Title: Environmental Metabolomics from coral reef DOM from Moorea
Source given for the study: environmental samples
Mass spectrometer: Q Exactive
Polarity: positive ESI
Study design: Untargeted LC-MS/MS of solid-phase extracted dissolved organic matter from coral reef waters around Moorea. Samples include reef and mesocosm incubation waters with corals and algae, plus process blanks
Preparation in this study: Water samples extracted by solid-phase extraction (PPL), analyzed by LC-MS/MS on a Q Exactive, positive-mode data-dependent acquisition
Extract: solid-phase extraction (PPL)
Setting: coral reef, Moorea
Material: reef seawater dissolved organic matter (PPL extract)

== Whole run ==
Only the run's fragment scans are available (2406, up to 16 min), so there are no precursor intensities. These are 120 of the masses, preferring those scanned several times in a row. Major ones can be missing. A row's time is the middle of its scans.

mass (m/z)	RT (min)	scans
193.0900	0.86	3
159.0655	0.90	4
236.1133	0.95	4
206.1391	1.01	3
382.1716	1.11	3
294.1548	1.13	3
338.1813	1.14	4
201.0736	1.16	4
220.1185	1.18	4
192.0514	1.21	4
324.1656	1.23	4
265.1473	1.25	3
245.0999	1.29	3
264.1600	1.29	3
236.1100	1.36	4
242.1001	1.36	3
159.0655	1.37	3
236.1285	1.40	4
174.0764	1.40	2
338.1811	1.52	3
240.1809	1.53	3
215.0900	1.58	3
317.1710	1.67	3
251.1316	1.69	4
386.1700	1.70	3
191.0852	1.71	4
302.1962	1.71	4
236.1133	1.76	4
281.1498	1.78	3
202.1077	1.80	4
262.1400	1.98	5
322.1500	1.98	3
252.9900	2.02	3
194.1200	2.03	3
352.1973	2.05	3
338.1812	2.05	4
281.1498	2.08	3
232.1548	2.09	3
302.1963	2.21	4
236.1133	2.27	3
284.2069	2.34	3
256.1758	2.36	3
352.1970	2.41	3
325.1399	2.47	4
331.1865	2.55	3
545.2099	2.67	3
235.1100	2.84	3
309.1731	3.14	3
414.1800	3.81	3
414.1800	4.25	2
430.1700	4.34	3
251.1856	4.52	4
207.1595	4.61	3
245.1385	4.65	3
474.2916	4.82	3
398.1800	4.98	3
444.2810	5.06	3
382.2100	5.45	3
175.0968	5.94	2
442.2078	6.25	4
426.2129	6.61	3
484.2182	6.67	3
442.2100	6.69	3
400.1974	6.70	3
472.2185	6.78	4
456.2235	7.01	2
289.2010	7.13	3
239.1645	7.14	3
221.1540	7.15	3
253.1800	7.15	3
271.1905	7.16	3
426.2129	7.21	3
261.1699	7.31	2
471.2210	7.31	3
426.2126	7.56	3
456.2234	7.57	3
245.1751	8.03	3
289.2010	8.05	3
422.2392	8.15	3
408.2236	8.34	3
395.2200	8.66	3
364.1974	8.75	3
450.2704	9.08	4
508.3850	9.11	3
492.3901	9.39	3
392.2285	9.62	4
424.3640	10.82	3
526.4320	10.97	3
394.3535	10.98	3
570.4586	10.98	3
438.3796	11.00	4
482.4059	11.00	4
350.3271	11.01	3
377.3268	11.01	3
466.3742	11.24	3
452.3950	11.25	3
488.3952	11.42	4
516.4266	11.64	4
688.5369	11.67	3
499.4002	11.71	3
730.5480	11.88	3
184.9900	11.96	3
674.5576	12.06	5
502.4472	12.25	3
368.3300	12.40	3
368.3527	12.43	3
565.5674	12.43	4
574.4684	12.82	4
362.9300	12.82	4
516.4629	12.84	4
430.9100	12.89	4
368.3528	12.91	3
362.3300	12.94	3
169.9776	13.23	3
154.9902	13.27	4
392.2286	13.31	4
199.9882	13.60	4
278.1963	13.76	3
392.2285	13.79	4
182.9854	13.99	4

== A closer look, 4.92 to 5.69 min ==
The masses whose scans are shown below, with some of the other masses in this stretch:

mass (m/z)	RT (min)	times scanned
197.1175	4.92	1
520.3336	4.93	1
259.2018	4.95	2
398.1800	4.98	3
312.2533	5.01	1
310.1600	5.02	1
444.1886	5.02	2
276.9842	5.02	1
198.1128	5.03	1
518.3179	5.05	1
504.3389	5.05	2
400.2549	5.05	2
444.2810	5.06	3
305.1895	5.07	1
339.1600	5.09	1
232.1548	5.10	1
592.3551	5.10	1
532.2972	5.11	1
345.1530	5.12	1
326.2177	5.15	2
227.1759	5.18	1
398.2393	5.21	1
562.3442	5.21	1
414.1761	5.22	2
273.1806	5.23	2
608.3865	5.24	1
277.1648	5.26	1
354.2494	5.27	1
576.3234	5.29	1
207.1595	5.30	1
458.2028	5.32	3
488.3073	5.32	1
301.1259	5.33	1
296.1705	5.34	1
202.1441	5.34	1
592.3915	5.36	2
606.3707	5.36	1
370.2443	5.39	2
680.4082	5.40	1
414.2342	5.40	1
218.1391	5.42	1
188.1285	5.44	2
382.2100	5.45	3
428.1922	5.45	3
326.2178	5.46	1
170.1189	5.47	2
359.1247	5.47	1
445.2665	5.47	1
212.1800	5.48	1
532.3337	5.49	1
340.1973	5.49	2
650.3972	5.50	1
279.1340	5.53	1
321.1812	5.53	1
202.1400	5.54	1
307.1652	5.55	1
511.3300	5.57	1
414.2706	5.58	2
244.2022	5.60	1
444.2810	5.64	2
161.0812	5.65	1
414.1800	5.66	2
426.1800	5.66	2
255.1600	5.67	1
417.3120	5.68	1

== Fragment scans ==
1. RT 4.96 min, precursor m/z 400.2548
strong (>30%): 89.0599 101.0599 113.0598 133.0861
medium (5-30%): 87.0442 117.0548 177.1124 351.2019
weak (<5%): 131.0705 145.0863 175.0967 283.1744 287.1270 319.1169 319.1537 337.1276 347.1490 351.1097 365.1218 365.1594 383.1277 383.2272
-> C17H38NO9+; most likely C17H34O9 as [M+NH4]+. No structure assigned. (p = 0.98)

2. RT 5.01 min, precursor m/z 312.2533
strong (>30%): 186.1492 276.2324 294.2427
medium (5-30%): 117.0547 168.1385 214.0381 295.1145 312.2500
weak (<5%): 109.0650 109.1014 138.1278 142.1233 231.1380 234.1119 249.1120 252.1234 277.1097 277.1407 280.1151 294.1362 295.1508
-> Fragment formulas: 276.2324 C18H30NO+, 186.1492 C10H20NO2+. C18H34NO3+; most likely C18H33NO3 as [M+H]+. No structure assigned. (p = 0.85)

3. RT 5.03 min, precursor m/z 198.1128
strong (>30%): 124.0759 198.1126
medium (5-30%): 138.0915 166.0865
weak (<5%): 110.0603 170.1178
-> Assigned product ions: 166.0865 C9H12NO2+, 138.0915 C8H12NO+, 124.0759 C7H10NO+. C10H16NO3+; most likely C10H15NO3 as [M+H]+. No structure assigned. (p = 0.73)

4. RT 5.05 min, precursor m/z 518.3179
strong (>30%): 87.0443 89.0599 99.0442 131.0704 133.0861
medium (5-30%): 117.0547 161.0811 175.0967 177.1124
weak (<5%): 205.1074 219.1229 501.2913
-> Fragments: 133.0861 C6H13O3+, 131.0704 C6H11O3+, 117.0547 C5H9O3+, 99.0442 C5H7O2+, 89.0599 C4H9O2+, 87.0443 C4H7O2+. C22H48NO12+; most likely C22H44O12 as [M+NH4]+. No structure assigned. (p = 0.99). Likely class: Carboxylic acids and derivatives.
Candidates for C22H44O12 [M+NH4]+, with the chance of each: COC(=O)CCOCCOCCOCCOCCOCCOCCOCCOCCOCCO: 47% | COCCOCCOCCOCCOCCOCCOCCOCCOCCOCCC(=O)O: 4% | something else: 49%

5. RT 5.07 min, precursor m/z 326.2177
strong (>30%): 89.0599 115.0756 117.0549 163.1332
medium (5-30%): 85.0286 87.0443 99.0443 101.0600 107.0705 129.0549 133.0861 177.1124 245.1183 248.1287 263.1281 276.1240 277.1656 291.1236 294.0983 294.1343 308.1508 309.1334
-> C14H32NO7+; most likely C14H28O7 as [M+NH4]+. No structure assigned. (p = 0.99)

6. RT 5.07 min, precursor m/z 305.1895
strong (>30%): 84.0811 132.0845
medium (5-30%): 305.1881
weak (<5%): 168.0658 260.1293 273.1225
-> Fragments with one fitting formula: 84.0811 C5H10N+. Formula candidates: C14H29N2O3S+, score 0.16. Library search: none.

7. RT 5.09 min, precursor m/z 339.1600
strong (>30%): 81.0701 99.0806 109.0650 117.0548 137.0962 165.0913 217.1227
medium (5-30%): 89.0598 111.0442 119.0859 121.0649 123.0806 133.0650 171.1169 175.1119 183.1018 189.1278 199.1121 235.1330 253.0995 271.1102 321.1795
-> Formula candidates: C21H23O4+, score 0.66. Assuming C21H23O4+: assigned product ions: 165.0913 C10H13O2+, 117.0548 C5H9O3+. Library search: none.

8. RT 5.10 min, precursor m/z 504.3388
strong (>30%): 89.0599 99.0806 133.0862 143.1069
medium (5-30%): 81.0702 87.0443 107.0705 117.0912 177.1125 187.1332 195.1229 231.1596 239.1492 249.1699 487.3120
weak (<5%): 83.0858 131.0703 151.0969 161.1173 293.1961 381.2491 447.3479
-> Peaks explained: 487.3120 C22H47O11+, 187.1332 C10H19O3+, 143.1069 C8H15O2+, 133.0862 C6H13O3+, 99.0806 C6H11O+, 89.0599 C4H9O2+. C22H50NO11+; most likely C22H46O11 as [M+NH4]+. No structure assigned. (p = 1.00) Likely class: Organooxygen compounds.

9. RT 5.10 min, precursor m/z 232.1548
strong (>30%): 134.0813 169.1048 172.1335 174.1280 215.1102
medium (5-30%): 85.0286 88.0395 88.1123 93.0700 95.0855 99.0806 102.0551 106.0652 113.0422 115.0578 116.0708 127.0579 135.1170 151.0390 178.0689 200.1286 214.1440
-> Mass differences fit H2O to 214.1440, C2H4O2 to 172.1335. Assigned ions: 214.1440 C11H20NO3+, 172.1335 C9H18NO2+, 134.0813 C5H12NO3+, 88.1123 C5H14N+. Tentative composition C11H22NO4+. (p = 0.82)

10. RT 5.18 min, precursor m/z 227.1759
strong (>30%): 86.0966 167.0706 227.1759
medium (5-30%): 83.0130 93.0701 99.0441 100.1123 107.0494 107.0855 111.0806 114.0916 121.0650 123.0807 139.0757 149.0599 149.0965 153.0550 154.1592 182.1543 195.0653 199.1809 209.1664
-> Mass differences fit CO to 199.1809, CH3NO to 182.1543. C12H23N2O2+; most likely C12H22N2O2 as [M+H]+. No structure assigned. (p = 0.95). Likely class: Carboxylic acids and derivatives.
Candidates, with the chance of each: Cyclo(L-leucyl-leucyl), CC(C)CC1NC(=O)C(CC(C)C)NC1=O as [M+H]+: 26% | Cyclo-(Leu-Ile), CCC(C)C1N=C(O)C(CC(C)C)N=C1O as [M+H]+: 10% | cyclo(L-isoleucyl-isoleucyl), CCC(C)C1NC(=O)C(C(C)CC)NC1=O as [M+H]+: 3% | Leucylleucine, CC(C)CC(N)C(=O)NC(CC(C)C)C(=O)O as [M+H-H2O]+: 3% | something else: 58%

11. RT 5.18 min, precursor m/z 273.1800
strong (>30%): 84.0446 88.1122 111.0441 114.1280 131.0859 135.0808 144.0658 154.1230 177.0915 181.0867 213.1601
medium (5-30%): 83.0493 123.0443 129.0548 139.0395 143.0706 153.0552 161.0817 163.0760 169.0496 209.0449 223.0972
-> Fragments with one fitting formula: 154.1230 C9H16NO+, 144.0658 C6H10NO3+, 114.1280 C7H16N+, 111.0441 C6H7O2+, 88.1122 C5H14N+. No formula scored well. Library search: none.

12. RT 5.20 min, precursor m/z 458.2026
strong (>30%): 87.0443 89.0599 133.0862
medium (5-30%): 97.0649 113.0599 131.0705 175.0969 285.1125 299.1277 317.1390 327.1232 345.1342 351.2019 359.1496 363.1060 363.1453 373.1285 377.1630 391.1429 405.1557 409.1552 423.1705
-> Fragments: 89.0599 C4H9O2+, 87.0443 C4H7O2+. C21H32NO10+; most likely C21H28O10 as [M+NH4]+. No structure assigned. (p = 0.94)

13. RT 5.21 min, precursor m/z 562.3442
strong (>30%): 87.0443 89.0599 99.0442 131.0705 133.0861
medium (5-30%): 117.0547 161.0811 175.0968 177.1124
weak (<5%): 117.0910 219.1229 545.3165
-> Fragments: 131.0705 C6H11O3+, 99.0442 C5H7O2+, 89.0599 C4H9O2+, 87.0443 C4H7O2+. C24H52NO13+; most likely C24H48O13 as [M+NH4]+. No structure assigned. (p = 0.99).
Candidates for C24H48O13 [M+NH4]+, with the chance of each: COC(=O)CCOCCOCCOCCOCCOCCOCCOCCOCCOCCOCCO: 47% | something else: 53%

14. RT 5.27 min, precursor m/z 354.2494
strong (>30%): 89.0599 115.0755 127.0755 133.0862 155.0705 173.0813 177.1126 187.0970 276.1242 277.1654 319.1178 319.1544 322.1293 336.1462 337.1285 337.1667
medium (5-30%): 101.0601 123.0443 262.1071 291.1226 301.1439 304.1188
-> Peaks explained: 115.0755 C6H11O2+, 89.0599 C4H9O2+. C16H36NO7+; most likely C16H32O7 as [M+NH4]+. No structure assigned. (p = 0.93)

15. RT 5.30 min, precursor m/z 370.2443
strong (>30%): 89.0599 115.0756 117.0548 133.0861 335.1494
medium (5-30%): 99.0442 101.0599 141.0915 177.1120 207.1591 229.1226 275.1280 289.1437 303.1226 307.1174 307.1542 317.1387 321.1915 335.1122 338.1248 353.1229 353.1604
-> Assigned product ions: 133.0861 C6H13O3+, 115.0756 C6H11O2+. C16H36NO8+; most likely C16H32O8 as [M+NH4]+. No structure assigned. (p = 0.96)

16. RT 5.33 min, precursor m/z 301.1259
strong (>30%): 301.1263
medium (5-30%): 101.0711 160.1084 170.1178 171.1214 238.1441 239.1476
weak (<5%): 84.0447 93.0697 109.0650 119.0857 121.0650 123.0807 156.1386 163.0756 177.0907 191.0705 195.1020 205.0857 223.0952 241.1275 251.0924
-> The ion is C12H22NaO7+. This ion alone may not settle the call.

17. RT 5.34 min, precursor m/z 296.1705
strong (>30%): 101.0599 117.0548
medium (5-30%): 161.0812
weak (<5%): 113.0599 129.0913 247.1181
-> Peaks explained: 161.0812 C7H13O4+, 117.0548 C5H9O3+, 101.0599 C5H9O2+. The ion is C12H26NO7+. (p = 0.94)

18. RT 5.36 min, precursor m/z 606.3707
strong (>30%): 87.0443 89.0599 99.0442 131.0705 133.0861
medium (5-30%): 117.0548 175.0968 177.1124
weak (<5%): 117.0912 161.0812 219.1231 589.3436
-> C26H56NO14+; most likely C26H52O14 as [M+NH4]+. No structure assigned. (p = 0.94).
Candidates for C26H52O14 [M+NH4]+, with the chance of each: CC(=O)OCCOCCOCCOCCOCCOCCOCCOCCOCCOCCOCCOCCO (in silico): 23% | something else: 77%

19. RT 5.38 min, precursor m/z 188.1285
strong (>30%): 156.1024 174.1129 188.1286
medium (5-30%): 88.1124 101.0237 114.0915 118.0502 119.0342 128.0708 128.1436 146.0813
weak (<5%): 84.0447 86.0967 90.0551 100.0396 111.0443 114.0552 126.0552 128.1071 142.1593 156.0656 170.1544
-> Fragments: 174.1129 C8H16NO3+, 156.1024 C8H14NO2+, 128.0708 C6H10NO2+, 118.0502 C4H8NO3+, 114.0915 C6H12NO+, 88.1124 C5H14N+. C9H18NO3+; most likely C9H17NO3 as [M+H]+. No structure assigned. (p = 0.88).
Candidates for C9H17NO3 [M+H]+, with the chance of each: methyl 3-(3-methylbutylamino)-3-oxopropanoate, COC(=O)CC(=O)NCCC(C)C: 11% | something else: 89%

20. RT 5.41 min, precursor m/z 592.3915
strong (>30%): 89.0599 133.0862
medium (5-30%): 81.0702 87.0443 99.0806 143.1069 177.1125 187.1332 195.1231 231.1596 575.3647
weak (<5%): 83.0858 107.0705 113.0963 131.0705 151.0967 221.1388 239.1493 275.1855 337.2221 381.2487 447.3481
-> Fragments: 177.1125 C8H17O4+, 143.1069 C8H15O2+, 133.0862 C6H13O3+, 99.0806 C6H11O+, 89.0599 C4H9O2+, 87.0443 C4H7O2+. C26H58NO13+; most likely C26H54O13 as [M+NH4]+. No structure assigned. (p = 0.99) Likely class: Organooxygen compounds.

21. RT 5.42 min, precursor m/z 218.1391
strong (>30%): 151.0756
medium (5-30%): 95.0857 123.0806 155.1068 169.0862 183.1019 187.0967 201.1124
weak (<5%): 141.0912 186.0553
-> Assigned ions: 155.1068 C9H15O2+, 151.0756 C9H11O2+, 123.0806 C8H11O+. The ion is C10H20NO4+. (p = 1.00)

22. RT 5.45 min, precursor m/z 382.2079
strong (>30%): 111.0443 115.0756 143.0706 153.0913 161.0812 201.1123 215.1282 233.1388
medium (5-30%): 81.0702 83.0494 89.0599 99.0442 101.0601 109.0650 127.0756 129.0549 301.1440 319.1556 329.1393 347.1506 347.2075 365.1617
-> Formula candidates: C16H32NO9+, score 0.71. If right, neutral C16H28O9, [M+NH4]+. Assuming C16H32NO9+: assigned ions: 215.1282 C11H19O4+, 201.1123 C10H17O4+, 153.0913 C9H13O2+. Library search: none.

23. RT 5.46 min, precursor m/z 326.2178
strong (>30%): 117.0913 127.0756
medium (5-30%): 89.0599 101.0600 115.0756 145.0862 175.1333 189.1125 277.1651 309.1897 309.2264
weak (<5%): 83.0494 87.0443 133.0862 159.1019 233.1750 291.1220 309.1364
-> Fragment formulas: 175.1333 C9H19O3+, 127.0756 C7H11O2+, 117.0913 C6H13O2+. C14H32NO7+; most likely C14H28O7 as [M+NH4]+. No structure assigned. (p = 0.91)

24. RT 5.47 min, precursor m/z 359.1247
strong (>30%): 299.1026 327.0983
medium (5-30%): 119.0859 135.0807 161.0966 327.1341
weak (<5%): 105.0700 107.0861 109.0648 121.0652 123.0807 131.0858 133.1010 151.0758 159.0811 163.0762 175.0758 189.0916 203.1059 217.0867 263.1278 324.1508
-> Mass differences fit CH4O to 327.0983, C2H4O2 to 299.1026. Tentative composition C18H19N2O6+. (p = 0.76)

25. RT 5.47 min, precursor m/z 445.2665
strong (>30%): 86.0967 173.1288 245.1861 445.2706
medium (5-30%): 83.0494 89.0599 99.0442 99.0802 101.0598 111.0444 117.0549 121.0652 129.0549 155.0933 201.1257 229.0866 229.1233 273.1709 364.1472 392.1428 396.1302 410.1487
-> Fragments with one fitting formula: 173.1288 C8H17N2O2+, 117.0549 C5H9O3+, 111.0444 C6H7O2+, 89.0599 C4H9O2+, 86.0967 C5H12N+. Formula candidates: C20H37N4O7+, score 0.18. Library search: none.

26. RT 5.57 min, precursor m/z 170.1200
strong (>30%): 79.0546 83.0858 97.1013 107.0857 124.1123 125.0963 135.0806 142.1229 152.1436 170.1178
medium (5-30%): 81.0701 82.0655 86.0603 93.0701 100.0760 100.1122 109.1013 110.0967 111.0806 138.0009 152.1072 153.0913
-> Fragments: 135.0806 C9H11O+, 125.0963 C8H13O+, 124.1123 C8H14N+, 107.0857 C8H11+, 97.1013 C7H13+, 83.0858 C6H11+. C9H16NO2+; most likely C9H15NO2 as [M+H]+. No structure assigned. (p = 0.81)

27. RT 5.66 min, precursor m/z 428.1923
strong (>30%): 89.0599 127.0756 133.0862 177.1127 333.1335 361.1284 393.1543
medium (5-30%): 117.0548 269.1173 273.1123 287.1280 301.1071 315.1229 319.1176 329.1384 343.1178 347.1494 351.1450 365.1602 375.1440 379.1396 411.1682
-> Mass differences fit H2O + NH3 to 393.1543. C20H30NO9+; most likely C20H26O9 as [M+NH4]+. No structure assigned. A better scan would help confirm this. (p = 0.90)

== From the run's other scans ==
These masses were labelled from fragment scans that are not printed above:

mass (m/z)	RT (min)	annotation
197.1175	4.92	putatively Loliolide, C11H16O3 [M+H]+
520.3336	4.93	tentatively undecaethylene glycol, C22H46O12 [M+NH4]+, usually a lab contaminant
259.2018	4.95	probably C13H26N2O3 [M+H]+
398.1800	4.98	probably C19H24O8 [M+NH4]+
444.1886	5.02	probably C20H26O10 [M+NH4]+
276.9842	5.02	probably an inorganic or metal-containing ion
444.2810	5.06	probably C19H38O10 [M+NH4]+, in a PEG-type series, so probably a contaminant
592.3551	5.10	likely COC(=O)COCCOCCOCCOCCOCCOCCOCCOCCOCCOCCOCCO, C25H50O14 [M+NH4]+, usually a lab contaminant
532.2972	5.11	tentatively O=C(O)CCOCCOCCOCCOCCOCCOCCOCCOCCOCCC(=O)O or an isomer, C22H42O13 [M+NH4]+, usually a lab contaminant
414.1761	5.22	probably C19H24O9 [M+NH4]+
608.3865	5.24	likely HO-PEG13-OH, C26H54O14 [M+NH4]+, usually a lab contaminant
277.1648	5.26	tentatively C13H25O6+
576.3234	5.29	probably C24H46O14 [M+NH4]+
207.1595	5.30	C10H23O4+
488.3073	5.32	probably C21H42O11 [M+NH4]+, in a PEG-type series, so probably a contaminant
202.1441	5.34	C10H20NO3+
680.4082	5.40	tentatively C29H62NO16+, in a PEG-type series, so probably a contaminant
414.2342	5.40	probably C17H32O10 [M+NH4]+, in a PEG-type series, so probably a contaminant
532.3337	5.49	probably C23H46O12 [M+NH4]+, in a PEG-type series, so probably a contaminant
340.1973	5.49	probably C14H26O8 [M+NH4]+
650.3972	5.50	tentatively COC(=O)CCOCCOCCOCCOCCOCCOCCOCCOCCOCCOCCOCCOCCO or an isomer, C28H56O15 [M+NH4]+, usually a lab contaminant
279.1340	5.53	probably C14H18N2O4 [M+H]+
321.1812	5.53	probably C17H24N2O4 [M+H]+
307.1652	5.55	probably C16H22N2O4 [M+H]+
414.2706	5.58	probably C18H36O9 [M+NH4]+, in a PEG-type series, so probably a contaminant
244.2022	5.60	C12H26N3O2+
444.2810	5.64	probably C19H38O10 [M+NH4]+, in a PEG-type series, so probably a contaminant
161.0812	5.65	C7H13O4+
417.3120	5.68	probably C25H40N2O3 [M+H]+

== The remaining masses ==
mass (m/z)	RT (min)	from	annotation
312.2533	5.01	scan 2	probably C18H33NO3 [M+H]+
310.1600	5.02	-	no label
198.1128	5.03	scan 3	probably C10H15NO3 [M+H]+
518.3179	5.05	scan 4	probably C22H44O12 [M+NH4]+, in a PEG-type series, so probably a contaminant
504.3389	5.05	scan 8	probably C22H46O11 [M+NH4]+, in a PEG-type series, so probably a contaminant
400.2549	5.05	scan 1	probably C17H34O9 [M+NH4]+, in a PEG-type series, so probably a contaminant
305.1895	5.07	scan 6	no label
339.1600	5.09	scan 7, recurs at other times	no label (perhaps background, or a peak's tail)
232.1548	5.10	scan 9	tentatively C11H22NO4+
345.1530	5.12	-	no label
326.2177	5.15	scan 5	probably C14H28O7 [M+NH4]+, in a PEG-type series, so probably a contaminant
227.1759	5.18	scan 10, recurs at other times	probably C12H22N2O2 [M+H]+ (perhaps background, or a peak's tail)
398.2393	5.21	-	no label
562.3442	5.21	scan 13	probably C24H48O13 [M+NH4]+, in a PEG-type series, so probably a contaminant
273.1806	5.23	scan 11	no label
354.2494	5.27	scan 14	probably C16H32O7 [M+NH4]+
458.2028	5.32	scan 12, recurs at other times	probably C21H28O10 [M+NH4]+ (perhaps background, or a peak's tail)
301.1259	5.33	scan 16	probably C12H22NaO7+
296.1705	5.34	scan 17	C12H26NO7+
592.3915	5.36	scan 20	probably C26H54O13 [M+NH4]+, in a PEG-type series, so probably a contaminant
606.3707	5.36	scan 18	probably C26H52O14 [M+NH4]+, in a PEG-type series, so probably a contaminant
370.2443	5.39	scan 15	probably C16H32O8 [M+NH4]+, in a PEG-type series, so probably a contaminant
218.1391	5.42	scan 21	C10H20NO4+
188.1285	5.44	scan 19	probably C9H17NO3 [M+H]+
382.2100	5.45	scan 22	no label
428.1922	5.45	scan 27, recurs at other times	probably C20H26O9 [M+NH4]+ (perhaps background, or a peak's tail)
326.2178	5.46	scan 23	probably C14H28O7 [M+NH4]+, in a PEG-type series, so probably a contaminant
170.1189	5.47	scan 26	probably C9H15NO2 [M+H]+
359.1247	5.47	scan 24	tentatively C18H19N2O6+
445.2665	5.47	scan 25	no label
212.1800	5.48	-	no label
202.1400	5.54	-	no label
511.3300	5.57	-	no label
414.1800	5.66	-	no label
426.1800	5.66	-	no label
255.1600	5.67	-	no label